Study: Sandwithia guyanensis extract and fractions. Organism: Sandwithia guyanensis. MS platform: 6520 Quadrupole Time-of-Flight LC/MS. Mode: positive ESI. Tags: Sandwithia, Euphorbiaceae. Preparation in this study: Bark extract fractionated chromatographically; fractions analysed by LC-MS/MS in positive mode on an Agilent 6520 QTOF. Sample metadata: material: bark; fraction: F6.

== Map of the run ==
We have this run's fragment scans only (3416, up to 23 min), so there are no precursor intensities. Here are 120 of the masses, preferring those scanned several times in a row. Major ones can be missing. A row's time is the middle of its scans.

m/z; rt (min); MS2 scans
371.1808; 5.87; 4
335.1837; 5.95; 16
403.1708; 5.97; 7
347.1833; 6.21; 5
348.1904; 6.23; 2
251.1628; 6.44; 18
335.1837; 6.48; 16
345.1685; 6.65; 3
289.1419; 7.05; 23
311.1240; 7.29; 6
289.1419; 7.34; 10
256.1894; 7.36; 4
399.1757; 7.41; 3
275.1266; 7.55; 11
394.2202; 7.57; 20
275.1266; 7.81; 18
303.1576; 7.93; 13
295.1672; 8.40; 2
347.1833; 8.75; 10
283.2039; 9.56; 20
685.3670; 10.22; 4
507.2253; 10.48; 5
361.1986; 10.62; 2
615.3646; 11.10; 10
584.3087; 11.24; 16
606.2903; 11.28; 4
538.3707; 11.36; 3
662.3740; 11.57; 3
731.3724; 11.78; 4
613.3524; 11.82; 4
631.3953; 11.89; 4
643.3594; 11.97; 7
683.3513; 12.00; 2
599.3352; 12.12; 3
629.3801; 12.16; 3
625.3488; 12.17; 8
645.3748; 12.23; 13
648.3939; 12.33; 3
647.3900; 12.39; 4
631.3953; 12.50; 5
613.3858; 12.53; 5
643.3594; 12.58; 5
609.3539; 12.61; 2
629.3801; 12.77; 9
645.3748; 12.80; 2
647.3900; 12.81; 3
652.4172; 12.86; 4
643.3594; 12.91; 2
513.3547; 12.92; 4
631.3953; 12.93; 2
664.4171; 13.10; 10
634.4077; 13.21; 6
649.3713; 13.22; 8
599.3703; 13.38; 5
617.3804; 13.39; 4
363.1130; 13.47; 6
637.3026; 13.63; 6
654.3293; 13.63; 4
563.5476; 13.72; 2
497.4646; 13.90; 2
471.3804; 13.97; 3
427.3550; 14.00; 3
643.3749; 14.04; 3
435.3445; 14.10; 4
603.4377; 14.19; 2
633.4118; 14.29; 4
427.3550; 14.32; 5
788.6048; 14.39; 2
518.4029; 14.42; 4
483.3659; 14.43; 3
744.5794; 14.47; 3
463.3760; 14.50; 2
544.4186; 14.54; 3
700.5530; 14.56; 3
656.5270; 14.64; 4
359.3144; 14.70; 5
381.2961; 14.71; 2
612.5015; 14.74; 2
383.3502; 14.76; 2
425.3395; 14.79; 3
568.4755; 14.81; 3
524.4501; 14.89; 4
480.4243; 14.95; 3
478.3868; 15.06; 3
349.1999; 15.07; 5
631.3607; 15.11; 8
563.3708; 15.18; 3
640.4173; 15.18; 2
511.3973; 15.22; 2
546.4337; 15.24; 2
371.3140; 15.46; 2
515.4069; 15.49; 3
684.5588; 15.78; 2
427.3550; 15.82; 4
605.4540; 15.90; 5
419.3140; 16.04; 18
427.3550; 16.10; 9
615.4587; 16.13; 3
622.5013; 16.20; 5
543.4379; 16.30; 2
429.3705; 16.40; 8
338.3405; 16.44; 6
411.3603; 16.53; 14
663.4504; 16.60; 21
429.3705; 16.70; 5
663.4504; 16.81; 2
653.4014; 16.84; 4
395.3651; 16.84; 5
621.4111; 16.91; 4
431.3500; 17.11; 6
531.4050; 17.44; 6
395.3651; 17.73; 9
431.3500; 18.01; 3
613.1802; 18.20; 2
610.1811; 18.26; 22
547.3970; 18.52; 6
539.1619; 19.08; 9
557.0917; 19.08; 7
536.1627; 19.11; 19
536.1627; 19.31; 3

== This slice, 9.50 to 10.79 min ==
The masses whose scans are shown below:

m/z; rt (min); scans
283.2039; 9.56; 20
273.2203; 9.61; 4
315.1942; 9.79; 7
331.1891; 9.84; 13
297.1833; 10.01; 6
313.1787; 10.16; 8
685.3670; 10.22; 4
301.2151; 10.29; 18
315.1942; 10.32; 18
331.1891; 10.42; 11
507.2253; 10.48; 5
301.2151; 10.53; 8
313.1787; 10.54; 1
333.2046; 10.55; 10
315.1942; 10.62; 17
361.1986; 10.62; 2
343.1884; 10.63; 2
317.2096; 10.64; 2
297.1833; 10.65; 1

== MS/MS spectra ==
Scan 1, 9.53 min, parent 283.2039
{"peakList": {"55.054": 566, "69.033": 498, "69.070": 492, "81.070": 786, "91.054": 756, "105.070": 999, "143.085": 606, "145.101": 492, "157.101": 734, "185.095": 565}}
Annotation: Composition C20H27O+; not identified further. Estimated probability 0.91.
Peak formulas, by exact mass:
- 185.095 C13H13O+ (loss of C7H14)
- 157.101 C12H13+ (loss of C8H14O)
- 145.101 C11H13+ (loss of C9H14O)
- 143.085 C11H11+ (loss of C9H16O)
- 105.070 C8H9+ (loss of C12H18O)
- 91.054 C7H7+ (loss of C13H20O)
- 81.070 C6H9+
- 69.070 C5H9+
- 69.033 C4H5O+
- 55.054 C4H7+

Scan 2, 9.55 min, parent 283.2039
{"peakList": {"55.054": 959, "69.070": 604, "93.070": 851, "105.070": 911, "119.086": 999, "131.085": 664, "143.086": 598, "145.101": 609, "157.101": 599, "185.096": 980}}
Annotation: Composition C20H27O+; not identified further. Estimated probability 0.91.
Peak formulas, by exact mass:
- 185.096 C13H13O+ (loss of C7H14)
- 157.101 C12H13+ (loss of C8H14O)
- 145.101 C11H13+ (loss of C9H14O)
- 143.086 C11H11+ (loss of C9H16O)
- 131.085 C10H11+ (loss of C10H16O)
- 119.086 C9H11+ (loss of C11H16O)
- 105.070 C8H9+ (loss of C12H18O)
- 93.070 C7H9+ (loss of C13H18O)
- 69.070 C5H9+
- 55.054 C4H7+

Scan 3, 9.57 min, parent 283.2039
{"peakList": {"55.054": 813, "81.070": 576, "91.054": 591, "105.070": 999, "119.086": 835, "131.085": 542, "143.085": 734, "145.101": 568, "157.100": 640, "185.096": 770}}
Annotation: Composition C20H27O+; not identified further. Estimated probability 0.91.
Peak formulas, by exact mass:
- 185.096 C13H13O+ (loss of C7H14)
- 157.100 C12H13+ (loss of C8H14O)
- 145.101 C11H13+ (loss of C9H14O)
- 143.085 C11H11+ (loss of C9H16O)
- 131.085 C10H11+ (loss of C10H16O)
- 119.086 C9H11+ (loss of C11H16O)
- 105.070 C8H9+ (loss of C12H18O)
- 91.054 C7H7+ (loss of C13H20O)
- 81.070 C6H9+
- 55.054 C4H7+

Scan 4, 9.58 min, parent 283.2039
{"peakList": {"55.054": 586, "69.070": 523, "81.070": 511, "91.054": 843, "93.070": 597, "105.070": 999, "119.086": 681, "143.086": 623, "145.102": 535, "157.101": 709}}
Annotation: Composition C20H27O+; not identified further. Estimated probability 0.91.
Peak formulas, by exact mass:
- 157.101 C12H13+ (loss of C8H14O)
- 145.102 C11H13+ (loss of C9H14O)
- 143.086 C11H11+ (loss of C9H16O)
- 119.086 C9H11+ (loss of C11H16O)
- 105.070 C8H9+ (loss of C12H18O)
- 93.070 C7H9+ (loss of C13H18O)
- 91.054 C7H7+ (loss of C13H20O)
- 81.070 C6H9+
- 69.070 C5H9+
- 55.054 C4H7+

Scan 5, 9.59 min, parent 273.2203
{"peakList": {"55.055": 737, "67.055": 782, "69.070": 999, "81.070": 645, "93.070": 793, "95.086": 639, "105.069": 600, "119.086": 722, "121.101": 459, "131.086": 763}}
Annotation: Likely formula C19H28O ([M+H]+, ion C19H29O+). Estimated probability 0.89.
Peak formulas, by exact mass:
- 131.086 C10H11+ (loss of C9H18O)
- 119.086 C9H11+ (loss of C10H18O)
- 105.069 C8H9+ (loss of C11H20O)
- 95.086 C7H11+ (loss of C12H18O)
- 93.070 C7H9+ (loss of C12H20O)
- 81.070 C6H9+ (loss of C13H20O)
- 69.070 C5H9+
- 67.055 C5H7+
- 55.055 C4H7+

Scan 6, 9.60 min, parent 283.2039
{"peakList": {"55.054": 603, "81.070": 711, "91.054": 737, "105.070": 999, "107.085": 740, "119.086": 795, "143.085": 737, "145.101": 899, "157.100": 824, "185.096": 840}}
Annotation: Composition C20H27O+; not identified further. Estimated probability 0.91.
Peak formulas, by exact mass:
- 185.096 C13H13O+ (loss of C7H14)
- 157.100 C12H13+ (loss of C8H14O)
- 145.101 C11H13+ (loss of C9H14O)
- 143.085 C11H11+ (loss of C9H16O)
- 119.086 C9H11+ (loss of C11H16O)
- 107.085 C8H11+ (loss of C12H16O)
- 105.070 C8H9+ (loss of C12H18O)
- 91.054 C7H7+ (loss of C13H20O)
- 81.070 C6H9+
- 55.054 C4H7+

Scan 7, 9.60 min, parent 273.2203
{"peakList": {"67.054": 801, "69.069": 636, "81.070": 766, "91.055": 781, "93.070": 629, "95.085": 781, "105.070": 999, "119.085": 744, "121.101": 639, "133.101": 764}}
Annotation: Composition C19H29O+; not identified further. Estimated probability 1.00.
Peak formulas, by exact mass:
- 133.101 C10H13+ (loss of C9H16O)
- 119.085 C9H11+ (loss of C10H18O)
- 105.070 C8H9+ (loss of C11H20O)
- 95.085 C7H11+ (loss of C12H18O)
- 93.070 C7H9+ (loss of C12H20O)
- 91.055 C7H7+ (loss of C12H22O)
- 81.070 C6H9+ (loss of C13H20O)
- 69.069 C5H9+
- 67.054 C5H7+

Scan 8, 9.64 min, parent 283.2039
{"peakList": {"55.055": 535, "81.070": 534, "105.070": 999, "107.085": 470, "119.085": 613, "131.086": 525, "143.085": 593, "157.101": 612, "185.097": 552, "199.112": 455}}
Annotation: Composition C20H27O+; not identified further. Estimated probability 0.91.
Peak formulas, by exact mass:
- 199.112 C14H15O+ (loss of C6H12)
- 185.097 C13H13O+ (loss of C7H14)
- 157.101 C12H13+ (loss of C8H14O)
- 143.085 C11H11+ (loss of C9H16O)
- 131.086 C10H11+ (loss of C10H16O)
- 119.085 C9H11+ (loss of C11H16O)
- 107.085 C8H11+ (loss of C12H16O)
- 105.070 C8H9+ (loss of C12H18O)
- 81.070 C6H9+
- 55.055 C4H7+

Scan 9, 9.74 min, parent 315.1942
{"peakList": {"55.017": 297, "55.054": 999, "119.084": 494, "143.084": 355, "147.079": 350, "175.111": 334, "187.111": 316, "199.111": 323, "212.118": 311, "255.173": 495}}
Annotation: Composition C20H27O3+; not identified further.

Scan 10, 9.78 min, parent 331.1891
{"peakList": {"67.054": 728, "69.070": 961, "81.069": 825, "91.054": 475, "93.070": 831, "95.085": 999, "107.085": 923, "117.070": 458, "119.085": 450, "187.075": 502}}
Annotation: Likely formula C20H26O4 ([M+H]+, ion C20H27O4+). Estimated probability 0.81.
Peak formulas, by exact mass:
- 187.075 C12H11O2+ (loss of C8H16O2)
- 119.085 C9H11+
- 117.070 C9H9+
- 107.085 C8H11+
- 95.085 C7H11+
- 93.070 C7H9+
- 91.054 C7H7+
- 81.069 C6H9+
- 69.070 C5H9+
- 67.054 C5H7+

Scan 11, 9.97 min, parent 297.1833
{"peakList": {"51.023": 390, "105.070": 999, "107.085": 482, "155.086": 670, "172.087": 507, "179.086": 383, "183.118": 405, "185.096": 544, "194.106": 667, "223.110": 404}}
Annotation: Best ion formula, uncertain: C20H25O2+. Estimated probability 0.81.
Peak formulas, by exact mass:
- 185.096 C13H13O+ (loss of C7H12O)
- 183.118 C14H15+ (loss of C6H10O2)
- 179.086 C14H11+ (loss of C6H14O2)
- 155.086 C12H11+ (loss of C8H14O2)
- 107.085 C8H11+ (loss of C12H14O2)
- 105.070 C8H9+ (loss of C12H16O2)
- 51.023 C4H3+

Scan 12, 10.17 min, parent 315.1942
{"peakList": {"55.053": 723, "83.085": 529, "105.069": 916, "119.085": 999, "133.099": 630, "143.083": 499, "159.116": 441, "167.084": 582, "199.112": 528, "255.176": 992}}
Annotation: Composition C20H27O3+; not identified further.

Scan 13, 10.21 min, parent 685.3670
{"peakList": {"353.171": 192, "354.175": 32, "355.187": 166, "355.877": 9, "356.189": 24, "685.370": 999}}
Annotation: Best ion formula, uncertain: C40H54NaO8+. This ion alone may not settle the call.

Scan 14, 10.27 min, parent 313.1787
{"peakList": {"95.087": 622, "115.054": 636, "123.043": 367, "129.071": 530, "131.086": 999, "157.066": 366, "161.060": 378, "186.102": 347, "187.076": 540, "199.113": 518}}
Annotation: Composition C20H25O3+; not identified further.

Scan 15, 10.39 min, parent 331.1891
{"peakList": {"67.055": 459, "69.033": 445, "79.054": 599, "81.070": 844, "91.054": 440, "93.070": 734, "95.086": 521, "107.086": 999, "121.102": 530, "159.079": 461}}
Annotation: Likely formula C20H26O4 ([M+H]+, ion C20H27O4+). Estimated probability 0.83.
Peak formulas, by exact mass:
- 107.086 C8H11+
- 95.086 C7H11+
- 93.070 C7H9+
- 91.054 C7H7+
- 81.070 C6H9+
- 79.054 C6H7+
- 69.033 C4H5O+
- 67.055 C5H7+

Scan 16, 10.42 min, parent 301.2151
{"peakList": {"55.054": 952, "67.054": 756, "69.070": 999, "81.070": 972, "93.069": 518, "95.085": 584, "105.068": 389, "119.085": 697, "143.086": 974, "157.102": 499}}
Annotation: Composition C20H29O2+; not identified further. Estimated probability 1.00.
Peak formulas, by exact mass:
- 143.086 C11H11+ (loss of C9H18O2)
- 95.085 C7H11+
- 93.069 C7H9+
- 81.070 C6H9+
- 69.070 C5H9+
- 67.054 C5H7+
- 55.054 C4H7+

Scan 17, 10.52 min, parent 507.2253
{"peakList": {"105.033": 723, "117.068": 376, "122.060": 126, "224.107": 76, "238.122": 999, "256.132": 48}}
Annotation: C32H30N2O4, seen as [M+H]+. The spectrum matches Asperphenamate, O=C(NC(COC(=O)C(Cc1ccccc1)NC(=O)c1ccccc1)Cc1ccccc1)c1ccccc1 (MSI level 2).
Peak formulas, by exact mass:
- 238.122 C16H16NO+ (piece *CC(Cc1ccccc1)NC(=O)c1ccccc1)
- 224.107 C15H14NO+ (piece *C(Cc1ccccc1)NC(=O)c1ccccc1)
- 122.060 C7H8NO+ (piece *NC(=O)c1ccccc1)
- 105.033 C7H5O+ benzoyl

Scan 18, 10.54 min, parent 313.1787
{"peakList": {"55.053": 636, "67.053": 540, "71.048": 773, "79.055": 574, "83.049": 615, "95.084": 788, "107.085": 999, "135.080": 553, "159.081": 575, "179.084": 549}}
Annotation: Composition C20H25O3+; not identified further.

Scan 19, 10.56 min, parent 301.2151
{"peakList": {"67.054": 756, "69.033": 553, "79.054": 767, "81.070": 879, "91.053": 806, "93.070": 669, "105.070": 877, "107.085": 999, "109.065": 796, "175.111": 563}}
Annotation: Likely formula C20H28O2 ([M+H]+, ion C20H29O2+). Estimated probability 0.84.
Ranked candidates for C20H28O2 [M+H]+:
- 12% Norgesterone, C=CC1(O)CCC2C3CCC4=C(CCC(=O)C4)C3CCC21C
- 5% CC1=CC(=O)CC(C)=CCC(=O)C(C)=CC2C(CC1)C2(C)C
- 5% CC12CCC3C4CCC(=O)C=C4CCC3C1CCC21CCO1
- 5% CC1(C)C2CC3=C(CCC4(O3)C(=O)CC3CC4C3(C)C)C1C2
- 73% something else
Peak formulas, by exact mass:
- 175.111 C12H15O+ (loss of C8H14O)
- 109.065 C7H9O+ (loss of C13H20O)
- 107.085 C8H11+ (loss of C12H18O2)
- 105.070 C8H9+ (loss of C12H20O2)
- 93.070 C7H9+
- 81.070 C6H9+
- 79.054 C6H7+
- 69.033 C4H5O+
- 67.054 C5H7+

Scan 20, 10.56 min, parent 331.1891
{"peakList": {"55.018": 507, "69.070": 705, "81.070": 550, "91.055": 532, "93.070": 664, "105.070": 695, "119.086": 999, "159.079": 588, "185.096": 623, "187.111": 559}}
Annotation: Likely formula C20H26O4 ([M+H]+, ion C20H27O4+). Estimated probability 0.83.
Peak formulas, by exact mass:
- 187.111 C13H15O+ (loss of C7H12O3)
- 185.096 C13H13O+ (loss of C7H14O3)
- 119.086 C9H11+
- 105.070 C8H9+
- 93.070 C7H9+
- 91.055 C7H7+
- 81.070 C6H9+
- 69.070 C5H9+
- 55.018 C3H3O+

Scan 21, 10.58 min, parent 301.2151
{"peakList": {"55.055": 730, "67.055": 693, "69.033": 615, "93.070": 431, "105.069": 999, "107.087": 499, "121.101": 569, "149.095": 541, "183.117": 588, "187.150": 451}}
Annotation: Composition C20H29O2+; not identified further.

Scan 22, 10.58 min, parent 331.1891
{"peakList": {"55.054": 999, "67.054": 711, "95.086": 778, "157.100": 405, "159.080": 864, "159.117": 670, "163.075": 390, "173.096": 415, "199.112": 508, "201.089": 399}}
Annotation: Likely formula C20H26O4 ([M+H]+, ion C20H27O4+). Estimated probability 0.75.
Peak formulas, by exact mass:
- 199.112 C14H15O+ (loss of C6H12O3)
- 173.096 C12H13O+ (loss of C8H14O3)
- 163.075 C10H11O2+ (loss of C10H16O2)
- 159.117 C12H15+ (loss of C8H12O4)
- 159.080 C11H11O+ (loss of C9H16O3)
- 95.086 C7H11+
- 67.054 C5H7+
- 55.054 C4H7+

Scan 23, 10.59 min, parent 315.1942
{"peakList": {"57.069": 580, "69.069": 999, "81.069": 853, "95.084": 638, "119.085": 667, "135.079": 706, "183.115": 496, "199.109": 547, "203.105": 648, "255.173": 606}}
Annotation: Composition C20H27O3+; not identified further.

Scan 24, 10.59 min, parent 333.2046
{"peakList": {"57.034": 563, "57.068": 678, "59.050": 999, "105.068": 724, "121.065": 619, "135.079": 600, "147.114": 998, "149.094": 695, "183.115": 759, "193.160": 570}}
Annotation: Composition C20H29O4+; not identified further. Much of the strong signal is not assigned to this ion.

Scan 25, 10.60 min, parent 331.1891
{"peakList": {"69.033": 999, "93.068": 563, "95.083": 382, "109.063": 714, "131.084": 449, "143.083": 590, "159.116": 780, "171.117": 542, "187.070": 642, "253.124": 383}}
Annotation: Composition C20H27O4+; not identified further. Much of the strong signal is not assigned to this ion.

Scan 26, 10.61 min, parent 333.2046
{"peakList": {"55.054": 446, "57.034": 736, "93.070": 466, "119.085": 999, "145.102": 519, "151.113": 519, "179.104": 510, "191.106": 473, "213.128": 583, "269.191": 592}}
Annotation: Likely formula C20H28O4 ([M+H]+, ion C20H29O4+). Estimated probability 0.82.
Peak formulas, by exact mass:
- 269.191 C19H25O+ (loss of CH2O2 + H2O)
- 213.128 C15H17O+ (loss of C5H12O3)
- 191.106 C12H15O2+ (loss of C8H14O2)
- 151.113 C10H15O+ (loss of C10H14O3)
- 145.102 C11H13+ (loss of C9H16O4)
- 119.085 C9H11+
- 93.070 C7H9+
- 57.034 C3H5O+
- 55.054 C4H7+

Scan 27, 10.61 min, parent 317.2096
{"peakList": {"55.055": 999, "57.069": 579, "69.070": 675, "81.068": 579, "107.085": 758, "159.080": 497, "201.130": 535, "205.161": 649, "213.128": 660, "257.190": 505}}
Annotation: Composition C20H29O3+; not identified further. Estimated probability 1.00.
Peak formulas, by exact mass:
- 257.190 C18H25O+ (loss of C2H4O2)
- 213.128 C15H17O+ (loss of C5H12O2)
- 159.080 C11H11O+ (loss of C9H18O2)
- 107.085 C8H11+
- 69.070 C5H9+
- 57.069 C4H9+
- 55.055 C4H7+

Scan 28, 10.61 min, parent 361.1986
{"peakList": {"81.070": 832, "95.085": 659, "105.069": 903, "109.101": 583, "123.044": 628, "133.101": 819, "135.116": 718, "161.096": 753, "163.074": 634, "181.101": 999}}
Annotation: Best ion formula, uncertain: C21H29O5+. Estimated probability 0.85.
Peak formulas, by exact mass:
- 181.101 C14H13+ (loss of C7H16O5)
- 161.096 C11H13O+
- 133.101 C10H13+
- 123.044 C7H7O2+
- 109.101 C8H13+
- 105.069 C8H9+
- 95.085 C7H11+
- 81.070 C6H9+

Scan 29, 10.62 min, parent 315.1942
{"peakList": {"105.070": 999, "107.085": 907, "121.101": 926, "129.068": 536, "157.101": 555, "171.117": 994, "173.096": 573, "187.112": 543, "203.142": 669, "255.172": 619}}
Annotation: Composition C20H27O3+; not identified further.

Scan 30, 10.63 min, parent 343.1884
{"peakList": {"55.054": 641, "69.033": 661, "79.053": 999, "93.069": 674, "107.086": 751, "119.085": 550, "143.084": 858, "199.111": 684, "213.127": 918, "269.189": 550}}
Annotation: Best ion formula, uncertain: C21H27O4+. Estimated probability 0.81.
Peak formulas, by exact mass:
- 269.189 C19H25O+ (loss of C2H2O3)
- 213.127 C15H17O+ (loss of C6H10O3)
- 199.111 C14H15O+ (loss of C7H12O3)
- 119.085 C9H11+
- 107.086 C8H11+
- 93.069 C7H9+
- 79.053 C6H7+
- 69.033 C4H5O+
- 55.054 C4H7+

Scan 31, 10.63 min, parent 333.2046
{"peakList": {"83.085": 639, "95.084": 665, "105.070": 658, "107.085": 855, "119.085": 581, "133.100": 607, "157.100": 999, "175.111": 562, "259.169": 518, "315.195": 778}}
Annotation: Likely formula C20H28O4 ([M+H]+, ion C20H29O4+). Estimated probability 0.75.
Peak formulas, by exact mass:
- 315.195 C20H27O3+ (loss of H2O)
- 259.169 C17H23O2+ (loss of C3H6O2)
- 175.111 C12H15O+ (loss of C8H14O3)
- 133.100 C10H13+
- 119.085 C9H11+
- 107.085 C8H11+
- 105.070 C8H9+
- 83.085 C6H11+

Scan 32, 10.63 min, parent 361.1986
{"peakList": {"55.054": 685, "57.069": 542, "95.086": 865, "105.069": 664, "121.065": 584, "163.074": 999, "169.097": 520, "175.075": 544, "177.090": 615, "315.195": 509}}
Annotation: Best ion formula, uncertain: C21H29O5+.

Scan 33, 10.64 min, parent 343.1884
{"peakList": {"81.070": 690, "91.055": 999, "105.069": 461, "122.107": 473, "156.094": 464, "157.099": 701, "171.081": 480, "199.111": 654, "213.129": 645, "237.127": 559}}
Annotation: Best ion formula, uncertain: C21H27O4+. Estimated probability 0.83.
Peak formulas, by exact mass:
- 237.127 C17H17O+ (loss of C4H10O3)
- 199.111 C14H15O+ (loss of C7H12O3)
- 171.081 C12H11O+ (loss of C9H16O3)
- 156.094 C12H12+•
- 105.069 C8H9+
- 91.055 C7H7+
- 81.070 C6H9+

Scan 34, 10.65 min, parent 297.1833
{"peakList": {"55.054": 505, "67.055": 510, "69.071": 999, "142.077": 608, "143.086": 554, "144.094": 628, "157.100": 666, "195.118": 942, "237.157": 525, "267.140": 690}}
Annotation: Best ion formula, uncertain: C20H25O2+.

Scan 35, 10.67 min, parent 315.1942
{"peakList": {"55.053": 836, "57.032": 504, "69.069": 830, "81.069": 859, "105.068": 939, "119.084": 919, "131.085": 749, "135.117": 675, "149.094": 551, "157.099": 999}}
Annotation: Composition C20H27O3+; not identified further. Much of the strong signal is not assigned to this ion.

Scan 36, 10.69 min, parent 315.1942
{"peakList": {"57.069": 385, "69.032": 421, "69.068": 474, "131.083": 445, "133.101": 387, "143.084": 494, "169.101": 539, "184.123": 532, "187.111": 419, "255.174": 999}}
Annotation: Composition C20H27O3+; not identified further.

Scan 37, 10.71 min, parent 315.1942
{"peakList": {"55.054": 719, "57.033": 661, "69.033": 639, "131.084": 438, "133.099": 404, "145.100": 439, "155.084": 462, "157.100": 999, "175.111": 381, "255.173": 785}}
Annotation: Composition C20H27O3+; not identified further.

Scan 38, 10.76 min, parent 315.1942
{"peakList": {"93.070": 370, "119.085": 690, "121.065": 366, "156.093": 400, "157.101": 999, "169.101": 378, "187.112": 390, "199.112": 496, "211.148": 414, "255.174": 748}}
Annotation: Likely 4-Oxoretinoic acid, CC(C=CC1=C(C)C(=O)CCC1(C)C)=CC=CC(C)=CC(=O)O (C20H26O3, [M+H]+). Estimated probability 0.78.
Ranked candidates:
- 78% 4-Oxoretinoic acid, CC(C=CC1=C(C)C(=O)CCC1(C)C)=CC=CC(C)=CC(=O)O as [M+H]+
- 6% COC(=O)C1(C)CCCC2(C)C3=CC(=O)OC(C(C)C)C3=CCC12 as [M+H-H2O]+
- 5% DACP analog of retinoic acid, CC(=O)C1=C(C=CC(C)=CC=CC(C)=CC(=O)O)C(C)(C)CC1 as [M+H]+
- 4% CC(=O)C=CC=C(C)C=C=C1C(C)(C)CC(OC(C)=O)CC1(C)O as [M+H-H2O]+
- 7% something else
Peak formulas, by exact mass:
- 255.174 C18H23O+ (loss of C2H4O2)
- 211.148 C16H19+ (loss of C4H8O3)
- 199.112 C14H15O+ (loss of C6H12O2)
- 187.112 C13H15O+ (loss of C7H12O2)
- 169.101 C13H13+ (loss of C7H14O3)
- 157.101 C12H13+ (loss of C8H14O3)
- 156.093 C12H12+•
- 121.065 C8H9O+ (loss of C12H18O2)
- 119.085 C9H11+ (loss of C11H16O3)
- 93.070 C7H9+

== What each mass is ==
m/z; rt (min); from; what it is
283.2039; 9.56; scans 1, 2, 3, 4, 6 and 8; C20H27O+
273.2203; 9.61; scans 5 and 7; probably C19H28O [M+H]+
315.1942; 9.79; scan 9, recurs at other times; probably C20H27O3+ (perhaps background, or a peak's tail)
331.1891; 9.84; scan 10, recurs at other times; probably C20H26O4 [M+H]+ (perhaps background, or a peak's tail)
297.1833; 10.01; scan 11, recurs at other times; tentatively C20H25O2+ (perhaps background, or a peak's tail)
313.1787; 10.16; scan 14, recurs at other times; probably C20H25O3+ (perhaps background, or a peak's tail)
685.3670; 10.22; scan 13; tentatively C40H54NaO8+
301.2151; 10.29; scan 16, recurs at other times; C20H29O2+ (perhaps background, or a peak's tail)
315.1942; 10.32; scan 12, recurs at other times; probably C20H27O3+ (perhaps background, or a peak's tail)
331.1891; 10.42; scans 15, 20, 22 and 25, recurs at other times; probably C20H26O4 [M+H]+ (perhaps background, or a peak's tail)
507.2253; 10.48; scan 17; putatively Asperphenamate, C32H30N2O4 [M+H]+
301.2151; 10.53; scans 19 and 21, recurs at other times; probably C20H28O2 [M+H]+ (perhaps background, or a peak's tail)
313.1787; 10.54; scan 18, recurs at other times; probably C20H25O3+ (perhaps background, or a peak's tail)
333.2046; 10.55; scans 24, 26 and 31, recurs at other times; probably C20H28O4 [M+H]+ (perhaps background, or a peak's tail)
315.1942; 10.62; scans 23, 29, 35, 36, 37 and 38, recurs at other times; likely 4-Oxoretinoic acid, C20H26O3 [M+H]+ (perhaps background, or a peak's tail)
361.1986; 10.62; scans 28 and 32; tentatively C21H29O5+
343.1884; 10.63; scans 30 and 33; tentatively C21H27O4+
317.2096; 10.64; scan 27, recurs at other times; C20H29O3+ (perhaps background, or a peak's tail)
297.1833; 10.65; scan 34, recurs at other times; tentatively C20H25O2+ (perhaps background, or a peak's tail)